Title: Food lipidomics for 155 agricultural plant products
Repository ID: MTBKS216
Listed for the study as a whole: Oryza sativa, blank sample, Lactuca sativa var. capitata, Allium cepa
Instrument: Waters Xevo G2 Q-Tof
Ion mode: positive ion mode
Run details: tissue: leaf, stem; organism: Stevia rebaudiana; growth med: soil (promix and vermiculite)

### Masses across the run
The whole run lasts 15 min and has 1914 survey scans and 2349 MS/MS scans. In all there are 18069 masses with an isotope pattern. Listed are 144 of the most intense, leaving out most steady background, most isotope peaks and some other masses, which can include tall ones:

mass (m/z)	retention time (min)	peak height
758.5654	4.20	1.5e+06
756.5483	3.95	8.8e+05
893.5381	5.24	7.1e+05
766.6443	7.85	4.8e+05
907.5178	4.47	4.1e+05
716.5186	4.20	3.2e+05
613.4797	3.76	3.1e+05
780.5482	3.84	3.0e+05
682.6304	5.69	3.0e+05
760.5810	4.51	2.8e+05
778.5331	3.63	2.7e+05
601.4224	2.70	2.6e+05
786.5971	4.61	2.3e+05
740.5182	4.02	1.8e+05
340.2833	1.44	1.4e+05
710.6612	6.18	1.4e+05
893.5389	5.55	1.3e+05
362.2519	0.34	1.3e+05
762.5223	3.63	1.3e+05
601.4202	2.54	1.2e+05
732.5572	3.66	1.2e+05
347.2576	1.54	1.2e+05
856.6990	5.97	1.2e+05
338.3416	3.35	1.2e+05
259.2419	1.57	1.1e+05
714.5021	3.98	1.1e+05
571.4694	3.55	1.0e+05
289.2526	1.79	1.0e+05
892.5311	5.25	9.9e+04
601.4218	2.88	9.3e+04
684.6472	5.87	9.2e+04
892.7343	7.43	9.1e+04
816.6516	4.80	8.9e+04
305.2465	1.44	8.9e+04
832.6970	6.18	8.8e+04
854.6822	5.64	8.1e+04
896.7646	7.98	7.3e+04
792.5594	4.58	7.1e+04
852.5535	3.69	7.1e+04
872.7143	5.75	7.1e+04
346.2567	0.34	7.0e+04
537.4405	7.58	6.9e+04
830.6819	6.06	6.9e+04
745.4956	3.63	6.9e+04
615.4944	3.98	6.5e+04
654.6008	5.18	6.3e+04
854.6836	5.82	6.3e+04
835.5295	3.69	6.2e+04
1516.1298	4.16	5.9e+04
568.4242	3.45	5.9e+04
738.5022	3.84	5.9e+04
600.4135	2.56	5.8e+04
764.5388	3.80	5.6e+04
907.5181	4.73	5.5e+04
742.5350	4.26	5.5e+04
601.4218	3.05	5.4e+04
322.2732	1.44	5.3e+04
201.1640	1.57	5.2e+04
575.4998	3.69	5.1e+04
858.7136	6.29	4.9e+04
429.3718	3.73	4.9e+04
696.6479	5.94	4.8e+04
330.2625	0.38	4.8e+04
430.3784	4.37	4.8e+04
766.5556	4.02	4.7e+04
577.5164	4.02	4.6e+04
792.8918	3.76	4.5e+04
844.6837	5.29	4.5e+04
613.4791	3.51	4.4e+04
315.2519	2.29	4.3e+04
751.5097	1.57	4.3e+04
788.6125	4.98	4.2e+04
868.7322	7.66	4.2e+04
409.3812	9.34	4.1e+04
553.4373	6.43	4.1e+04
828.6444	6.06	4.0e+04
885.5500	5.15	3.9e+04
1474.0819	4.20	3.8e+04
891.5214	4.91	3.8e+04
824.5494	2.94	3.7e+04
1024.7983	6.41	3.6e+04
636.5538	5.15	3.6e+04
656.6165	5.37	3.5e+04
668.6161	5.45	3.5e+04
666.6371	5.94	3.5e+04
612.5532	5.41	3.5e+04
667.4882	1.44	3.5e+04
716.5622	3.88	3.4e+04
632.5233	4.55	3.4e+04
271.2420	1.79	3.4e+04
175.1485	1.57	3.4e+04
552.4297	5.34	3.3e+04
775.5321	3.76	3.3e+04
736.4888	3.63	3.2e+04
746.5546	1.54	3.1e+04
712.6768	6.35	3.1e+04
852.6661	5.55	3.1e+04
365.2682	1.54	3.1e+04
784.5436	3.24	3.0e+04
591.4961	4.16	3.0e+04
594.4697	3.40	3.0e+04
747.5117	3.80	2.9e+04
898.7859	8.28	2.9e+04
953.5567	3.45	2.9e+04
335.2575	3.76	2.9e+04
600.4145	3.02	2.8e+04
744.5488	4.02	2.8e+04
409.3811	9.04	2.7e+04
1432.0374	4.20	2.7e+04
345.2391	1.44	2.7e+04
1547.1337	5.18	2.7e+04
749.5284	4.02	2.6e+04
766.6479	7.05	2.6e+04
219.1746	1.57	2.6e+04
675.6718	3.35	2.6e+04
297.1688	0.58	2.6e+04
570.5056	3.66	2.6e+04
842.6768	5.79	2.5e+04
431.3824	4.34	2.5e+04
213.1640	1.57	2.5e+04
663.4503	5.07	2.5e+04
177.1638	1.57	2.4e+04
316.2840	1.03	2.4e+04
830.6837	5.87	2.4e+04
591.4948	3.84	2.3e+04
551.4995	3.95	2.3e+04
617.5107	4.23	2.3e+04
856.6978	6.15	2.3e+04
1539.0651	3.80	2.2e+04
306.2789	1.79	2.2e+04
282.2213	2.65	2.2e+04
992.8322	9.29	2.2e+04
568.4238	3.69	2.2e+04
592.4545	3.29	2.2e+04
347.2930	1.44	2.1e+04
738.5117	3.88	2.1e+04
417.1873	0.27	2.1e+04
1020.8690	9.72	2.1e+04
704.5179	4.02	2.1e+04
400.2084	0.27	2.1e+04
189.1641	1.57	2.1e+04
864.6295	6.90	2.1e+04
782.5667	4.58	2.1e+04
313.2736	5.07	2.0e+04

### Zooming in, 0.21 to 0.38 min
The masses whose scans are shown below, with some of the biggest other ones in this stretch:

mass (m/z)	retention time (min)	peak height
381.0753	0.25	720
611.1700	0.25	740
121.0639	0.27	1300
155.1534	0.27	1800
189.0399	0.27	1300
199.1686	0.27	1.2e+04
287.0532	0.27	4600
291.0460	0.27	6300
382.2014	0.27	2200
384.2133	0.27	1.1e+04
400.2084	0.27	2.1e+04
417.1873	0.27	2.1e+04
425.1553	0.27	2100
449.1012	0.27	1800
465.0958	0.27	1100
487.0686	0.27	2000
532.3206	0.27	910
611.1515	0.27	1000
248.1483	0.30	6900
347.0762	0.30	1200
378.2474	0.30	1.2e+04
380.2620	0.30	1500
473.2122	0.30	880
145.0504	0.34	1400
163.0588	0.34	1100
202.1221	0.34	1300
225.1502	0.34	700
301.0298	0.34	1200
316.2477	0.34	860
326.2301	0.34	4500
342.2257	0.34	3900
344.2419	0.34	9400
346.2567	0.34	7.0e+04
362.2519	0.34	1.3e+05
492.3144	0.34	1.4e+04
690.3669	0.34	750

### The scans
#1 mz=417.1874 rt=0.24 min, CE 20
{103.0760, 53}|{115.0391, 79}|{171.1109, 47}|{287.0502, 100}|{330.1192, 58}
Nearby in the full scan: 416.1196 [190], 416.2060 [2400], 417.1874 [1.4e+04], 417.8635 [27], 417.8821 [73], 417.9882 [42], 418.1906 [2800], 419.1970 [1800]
Ion formula probably C23H29O7+. A better scan would help confirm this. Some main peaks are unassigned, so the spectrum may be mixed.

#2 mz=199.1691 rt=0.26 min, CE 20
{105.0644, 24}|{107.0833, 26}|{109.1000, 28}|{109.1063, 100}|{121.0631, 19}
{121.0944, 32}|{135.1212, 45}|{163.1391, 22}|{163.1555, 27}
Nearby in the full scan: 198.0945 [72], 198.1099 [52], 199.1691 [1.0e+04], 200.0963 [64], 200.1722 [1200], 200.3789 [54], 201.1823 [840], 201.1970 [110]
Ion formula probably C12H23O2+. Some main peaks are unassigned, so the spectrum may be mixed.

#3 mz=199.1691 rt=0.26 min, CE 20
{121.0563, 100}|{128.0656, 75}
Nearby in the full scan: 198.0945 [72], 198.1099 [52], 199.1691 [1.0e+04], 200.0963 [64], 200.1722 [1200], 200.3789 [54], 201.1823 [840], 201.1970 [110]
Ion formula probably C12H23O2+. A better scan would help confirm this. Some main peaks are unassigned, so the spectrum may be mixed.

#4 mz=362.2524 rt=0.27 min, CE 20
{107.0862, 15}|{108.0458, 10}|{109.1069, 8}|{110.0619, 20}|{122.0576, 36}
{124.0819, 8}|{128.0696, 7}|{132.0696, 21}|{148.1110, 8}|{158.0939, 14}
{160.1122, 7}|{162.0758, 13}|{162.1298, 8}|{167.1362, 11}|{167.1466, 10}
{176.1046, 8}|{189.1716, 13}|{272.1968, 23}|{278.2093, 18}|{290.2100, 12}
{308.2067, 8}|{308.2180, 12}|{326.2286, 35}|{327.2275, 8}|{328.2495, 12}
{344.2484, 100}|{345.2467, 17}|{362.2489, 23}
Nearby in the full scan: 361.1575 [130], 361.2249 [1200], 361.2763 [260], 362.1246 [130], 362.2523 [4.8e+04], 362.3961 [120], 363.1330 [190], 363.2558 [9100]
Ion formula probably C18H36NO6+. This spectrum alone may not be enough to confirm it.

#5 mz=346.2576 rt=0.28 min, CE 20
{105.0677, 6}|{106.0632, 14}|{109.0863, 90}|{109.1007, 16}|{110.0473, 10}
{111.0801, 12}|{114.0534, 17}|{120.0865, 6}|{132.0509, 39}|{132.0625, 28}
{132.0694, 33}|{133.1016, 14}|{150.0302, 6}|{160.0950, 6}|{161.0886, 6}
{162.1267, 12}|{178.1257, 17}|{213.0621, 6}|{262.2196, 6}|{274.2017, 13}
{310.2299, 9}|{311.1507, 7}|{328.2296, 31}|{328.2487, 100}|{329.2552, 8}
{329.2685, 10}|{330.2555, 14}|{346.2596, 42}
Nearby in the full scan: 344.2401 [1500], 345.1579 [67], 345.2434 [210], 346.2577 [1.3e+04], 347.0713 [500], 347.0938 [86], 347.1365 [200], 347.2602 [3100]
Ion formula probably C18H36NO5+. This spectrum alone may not be enough to confirm it. Some main peaks are unassigned, so the spectrum may be mixed.

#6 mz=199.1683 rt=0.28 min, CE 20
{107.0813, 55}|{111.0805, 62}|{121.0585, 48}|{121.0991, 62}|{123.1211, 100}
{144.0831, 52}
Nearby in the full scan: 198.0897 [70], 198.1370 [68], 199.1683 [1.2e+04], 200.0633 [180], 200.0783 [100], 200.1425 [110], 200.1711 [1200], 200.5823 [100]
Ion formula probably C12H23O2+. Some main peaks are unassigned, so the spectrum may be mixed.

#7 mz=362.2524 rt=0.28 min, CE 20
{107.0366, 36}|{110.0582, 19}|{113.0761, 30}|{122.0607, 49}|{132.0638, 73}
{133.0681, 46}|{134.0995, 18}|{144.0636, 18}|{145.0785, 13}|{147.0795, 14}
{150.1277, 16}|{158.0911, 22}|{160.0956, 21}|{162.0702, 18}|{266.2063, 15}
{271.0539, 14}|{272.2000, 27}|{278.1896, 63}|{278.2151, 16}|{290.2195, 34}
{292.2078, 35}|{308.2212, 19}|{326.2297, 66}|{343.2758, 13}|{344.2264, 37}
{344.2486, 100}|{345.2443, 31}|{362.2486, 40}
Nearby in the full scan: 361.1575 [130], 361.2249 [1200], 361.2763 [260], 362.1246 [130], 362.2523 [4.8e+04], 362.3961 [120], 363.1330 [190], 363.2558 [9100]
Ion formula probably C18H36NO6+. This spectrum alone may not be enough to confirm it.

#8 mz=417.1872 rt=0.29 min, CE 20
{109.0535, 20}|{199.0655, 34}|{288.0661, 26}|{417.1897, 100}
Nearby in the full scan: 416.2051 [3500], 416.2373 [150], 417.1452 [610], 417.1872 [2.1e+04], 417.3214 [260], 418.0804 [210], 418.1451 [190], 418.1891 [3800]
Composition C23H29O7+; not identified further. A better scan would help confirm this.

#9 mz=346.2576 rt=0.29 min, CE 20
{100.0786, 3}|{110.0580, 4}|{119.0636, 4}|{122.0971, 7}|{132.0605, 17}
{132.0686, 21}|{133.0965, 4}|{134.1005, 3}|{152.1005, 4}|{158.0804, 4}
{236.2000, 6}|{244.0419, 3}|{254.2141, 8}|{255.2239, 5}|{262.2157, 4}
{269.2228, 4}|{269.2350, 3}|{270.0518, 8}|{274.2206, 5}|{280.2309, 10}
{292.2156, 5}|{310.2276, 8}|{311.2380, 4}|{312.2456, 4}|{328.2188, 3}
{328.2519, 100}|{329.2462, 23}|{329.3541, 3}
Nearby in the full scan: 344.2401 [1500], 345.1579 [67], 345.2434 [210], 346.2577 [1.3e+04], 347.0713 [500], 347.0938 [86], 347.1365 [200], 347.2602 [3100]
Ion formula probably C18H36NO5+. Confidence 0.57.
Peak assignments: 122.0971 C8H12N+; 236.2000 C15H26NO+; 254.2141 C15H28NO2+; 262.2157 C17H28NO+; 328.2519 C18H34NO4+
Candidates for C18H35NO5 [M+H]+, with the chance of each: Broussonetine C, O=C(CCCO)CCCCCCCCCC1NC(CO)C(O)C1O (20%); Broussonetine D, O=C(CCCCO)CCCCCCCCC1NC(CO)C(O)C1O (7%); none of these (73%)

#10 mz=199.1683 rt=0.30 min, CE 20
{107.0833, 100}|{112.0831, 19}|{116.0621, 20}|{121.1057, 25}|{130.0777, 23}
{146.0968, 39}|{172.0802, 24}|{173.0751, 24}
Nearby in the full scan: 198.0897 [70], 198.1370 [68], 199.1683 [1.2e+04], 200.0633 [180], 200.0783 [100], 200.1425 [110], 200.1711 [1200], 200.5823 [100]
Ion formula probably C12H23O2+. A better scan would help confirm this. Some main peaks are unassigned, so the spectrum may be mixed.

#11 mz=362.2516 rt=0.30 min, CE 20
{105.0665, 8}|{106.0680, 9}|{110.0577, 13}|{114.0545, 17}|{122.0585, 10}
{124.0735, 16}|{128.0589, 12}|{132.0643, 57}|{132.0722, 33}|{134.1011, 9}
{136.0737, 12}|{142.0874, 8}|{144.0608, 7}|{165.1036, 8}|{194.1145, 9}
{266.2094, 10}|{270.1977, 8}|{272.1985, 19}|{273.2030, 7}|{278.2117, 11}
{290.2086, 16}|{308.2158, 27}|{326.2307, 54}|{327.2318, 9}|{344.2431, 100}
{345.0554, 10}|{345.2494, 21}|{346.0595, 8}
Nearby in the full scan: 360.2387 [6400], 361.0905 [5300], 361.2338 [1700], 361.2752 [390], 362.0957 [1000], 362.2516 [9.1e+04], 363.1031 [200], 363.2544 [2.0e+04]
Ion formula probably C18H36NO6+. This spectrum alone may not be enough to confirm it. Confidence 0.80.
Peak assignments: 114.0545 C5H8NO2+; 122.0585 C7H8NO+; 132.0643 C5H10NO3+; 142.0874 C7H12NO2+; 266.2094 C16H28NO2+; 278.2117 C17H28NO2+; 326.2307 C18H32NO4+; 344.2431 C18H34NO5+
Candidates for C18H35NO6 [M+H]+, with the chance of each: O=C(O)CNC(=O)CCCCCCCC(O)C(O)CCCCCCO (in silico) (14%); none of these (86%)

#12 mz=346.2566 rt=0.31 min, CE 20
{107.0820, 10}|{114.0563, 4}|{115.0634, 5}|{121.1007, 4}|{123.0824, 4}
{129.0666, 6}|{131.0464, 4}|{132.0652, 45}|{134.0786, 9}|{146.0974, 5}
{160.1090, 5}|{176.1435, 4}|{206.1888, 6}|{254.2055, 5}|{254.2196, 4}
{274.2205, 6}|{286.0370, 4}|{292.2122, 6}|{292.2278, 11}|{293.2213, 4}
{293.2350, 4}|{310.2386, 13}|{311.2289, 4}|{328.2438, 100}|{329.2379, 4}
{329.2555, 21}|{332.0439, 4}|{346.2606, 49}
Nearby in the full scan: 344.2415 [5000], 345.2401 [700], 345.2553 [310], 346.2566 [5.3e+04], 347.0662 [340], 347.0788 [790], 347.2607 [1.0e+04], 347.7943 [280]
Ion formula probably C18H36NO5+. This spectrum alone may not be enough to confirm it.

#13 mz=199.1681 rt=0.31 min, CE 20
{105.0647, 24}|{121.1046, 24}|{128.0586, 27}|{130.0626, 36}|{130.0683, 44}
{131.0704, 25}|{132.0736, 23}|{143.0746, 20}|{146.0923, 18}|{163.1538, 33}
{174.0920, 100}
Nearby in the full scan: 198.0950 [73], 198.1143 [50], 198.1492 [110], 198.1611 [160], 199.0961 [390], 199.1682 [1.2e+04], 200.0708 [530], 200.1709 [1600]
Ion formula probably C12H23O2+. A better scan would help confirm this. Some main peaks are unassigned, so the spectrum may be mixed.

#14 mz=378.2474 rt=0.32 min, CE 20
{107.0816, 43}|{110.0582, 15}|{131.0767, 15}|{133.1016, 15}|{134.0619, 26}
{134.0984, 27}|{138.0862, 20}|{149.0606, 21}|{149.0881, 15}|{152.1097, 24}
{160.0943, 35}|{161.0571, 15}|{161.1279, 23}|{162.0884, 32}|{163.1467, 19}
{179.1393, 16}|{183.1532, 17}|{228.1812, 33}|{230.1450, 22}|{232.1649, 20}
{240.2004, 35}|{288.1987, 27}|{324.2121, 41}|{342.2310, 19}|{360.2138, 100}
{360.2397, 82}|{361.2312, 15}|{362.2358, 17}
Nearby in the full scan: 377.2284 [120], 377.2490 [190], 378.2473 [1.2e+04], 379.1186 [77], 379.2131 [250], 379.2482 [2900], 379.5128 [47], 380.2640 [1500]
Losses from the precursor: H2O to 360.2397. Low-mass fragments fit 133.1016 C10H13+. No formula scored well. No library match.

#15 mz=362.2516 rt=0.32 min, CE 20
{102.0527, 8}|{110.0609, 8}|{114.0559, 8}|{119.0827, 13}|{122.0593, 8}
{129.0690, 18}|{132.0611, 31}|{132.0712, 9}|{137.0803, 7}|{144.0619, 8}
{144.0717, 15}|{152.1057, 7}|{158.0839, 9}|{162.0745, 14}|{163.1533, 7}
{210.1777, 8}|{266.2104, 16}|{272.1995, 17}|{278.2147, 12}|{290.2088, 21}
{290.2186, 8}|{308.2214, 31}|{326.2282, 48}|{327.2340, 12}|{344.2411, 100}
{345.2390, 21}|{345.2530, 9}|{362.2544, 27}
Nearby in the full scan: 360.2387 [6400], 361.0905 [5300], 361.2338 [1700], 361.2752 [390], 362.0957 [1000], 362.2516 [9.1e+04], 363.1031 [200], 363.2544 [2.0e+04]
Ion formula probably C18H36NO6+. This spectrum alone may not be enough to confirm it. Confidence 0.79.
Peak assignments: 110.0609 C6H8NO+; 114.0559 C5H8NO2+; 122.0593 C7H8NO+; 129.0690 C10H9+; 137.0803 C5H13O4+; 152.1057 C9H14NO+; 162.0745 C6H12NO4+; 266.2104 C16H28NO2+; 272.1995 C18H26NO+; 278.2147 C17H28NO2+; 308.2214 C18H30NO3+; 344.2411 C18H34NO5+; 362.2544 C18H36NO6+ (precursor)
Candidates for C18H35NO6 [M+H]+, with the chance of each: O=C(O)CNC(=O)CCCCCCCC(O)C(O)CCCCCCO (in silico) (14%); none of these (86%)

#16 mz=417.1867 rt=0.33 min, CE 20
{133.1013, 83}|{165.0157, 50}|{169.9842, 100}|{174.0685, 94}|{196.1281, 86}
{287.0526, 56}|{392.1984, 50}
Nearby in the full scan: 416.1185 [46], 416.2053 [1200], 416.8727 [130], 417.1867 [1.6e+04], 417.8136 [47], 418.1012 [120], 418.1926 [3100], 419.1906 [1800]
Ion formula probably C23H29O7+. Confidence 0.88. Class: Diarylheptanoids. A better scan would help confirm this.
Peak assignments: 133.1013 C10H13+; 287.0526 C15H11O6+

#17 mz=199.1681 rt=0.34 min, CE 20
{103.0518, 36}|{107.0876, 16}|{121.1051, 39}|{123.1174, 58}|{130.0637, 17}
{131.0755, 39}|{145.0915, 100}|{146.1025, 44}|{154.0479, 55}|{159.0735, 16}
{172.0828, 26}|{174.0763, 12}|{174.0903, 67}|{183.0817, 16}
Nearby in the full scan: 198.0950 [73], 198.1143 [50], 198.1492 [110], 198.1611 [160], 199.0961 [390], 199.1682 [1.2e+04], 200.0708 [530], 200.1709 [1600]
Ion formula probably C12H23O2+. A better scan would help confirm this. Some main peaks are unassigned, so the spectrum may be mixed.

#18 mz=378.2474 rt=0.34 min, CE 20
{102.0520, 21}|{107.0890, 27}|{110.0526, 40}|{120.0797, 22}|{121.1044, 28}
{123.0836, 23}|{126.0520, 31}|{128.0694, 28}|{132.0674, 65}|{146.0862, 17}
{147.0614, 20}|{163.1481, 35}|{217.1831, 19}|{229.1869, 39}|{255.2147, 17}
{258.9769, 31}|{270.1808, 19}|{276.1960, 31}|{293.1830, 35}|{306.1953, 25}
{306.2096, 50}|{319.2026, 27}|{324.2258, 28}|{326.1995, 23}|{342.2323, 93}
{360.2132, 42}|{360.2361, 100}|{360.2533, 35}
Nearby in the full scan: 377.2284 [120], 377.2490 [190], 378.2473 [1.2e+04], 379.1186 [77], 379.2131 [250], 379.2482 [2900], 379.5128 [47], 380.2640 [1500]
Losses from the precursor: H2O to 360.2361. No formula scored well. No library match.

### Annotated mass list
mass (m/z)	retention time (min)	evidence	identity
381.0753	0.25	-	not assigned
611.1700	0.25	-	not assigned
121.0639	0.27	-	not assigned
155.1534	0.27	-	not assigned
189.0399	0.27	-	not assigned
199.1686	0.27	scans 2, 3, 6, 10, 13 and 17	tentatively C12H23O2+ (the spectrum may be mixed)
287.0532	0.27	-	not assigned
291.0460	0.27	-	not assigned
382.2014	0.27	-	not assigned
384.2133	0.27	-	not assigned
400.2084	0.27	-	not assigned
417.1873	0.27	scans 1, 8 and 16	tentatively C23H29O7+ (the spectrum may be mixed)
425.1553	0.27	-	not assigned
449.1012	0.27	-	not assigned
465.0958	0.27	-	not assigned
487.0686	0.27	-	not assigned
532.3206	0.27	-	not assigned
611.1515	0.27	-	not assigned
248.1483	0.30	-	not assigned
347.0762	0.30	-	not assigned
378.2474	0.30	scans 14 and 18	not assigned
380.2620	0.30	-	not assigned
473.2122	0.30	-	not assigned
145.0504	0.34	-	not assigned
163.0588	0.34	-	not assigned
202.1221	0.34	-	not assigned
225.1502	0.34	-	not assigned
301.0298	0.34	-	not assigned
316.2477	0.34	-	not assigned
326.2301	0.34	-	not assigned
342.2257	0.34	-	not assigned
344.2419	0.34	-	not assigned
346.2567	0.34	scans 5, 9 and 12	tentatively C18H36NO5+ (the spectrum may be mixed)
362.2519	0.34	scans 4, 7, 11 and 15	tentatively C18H36NO6+
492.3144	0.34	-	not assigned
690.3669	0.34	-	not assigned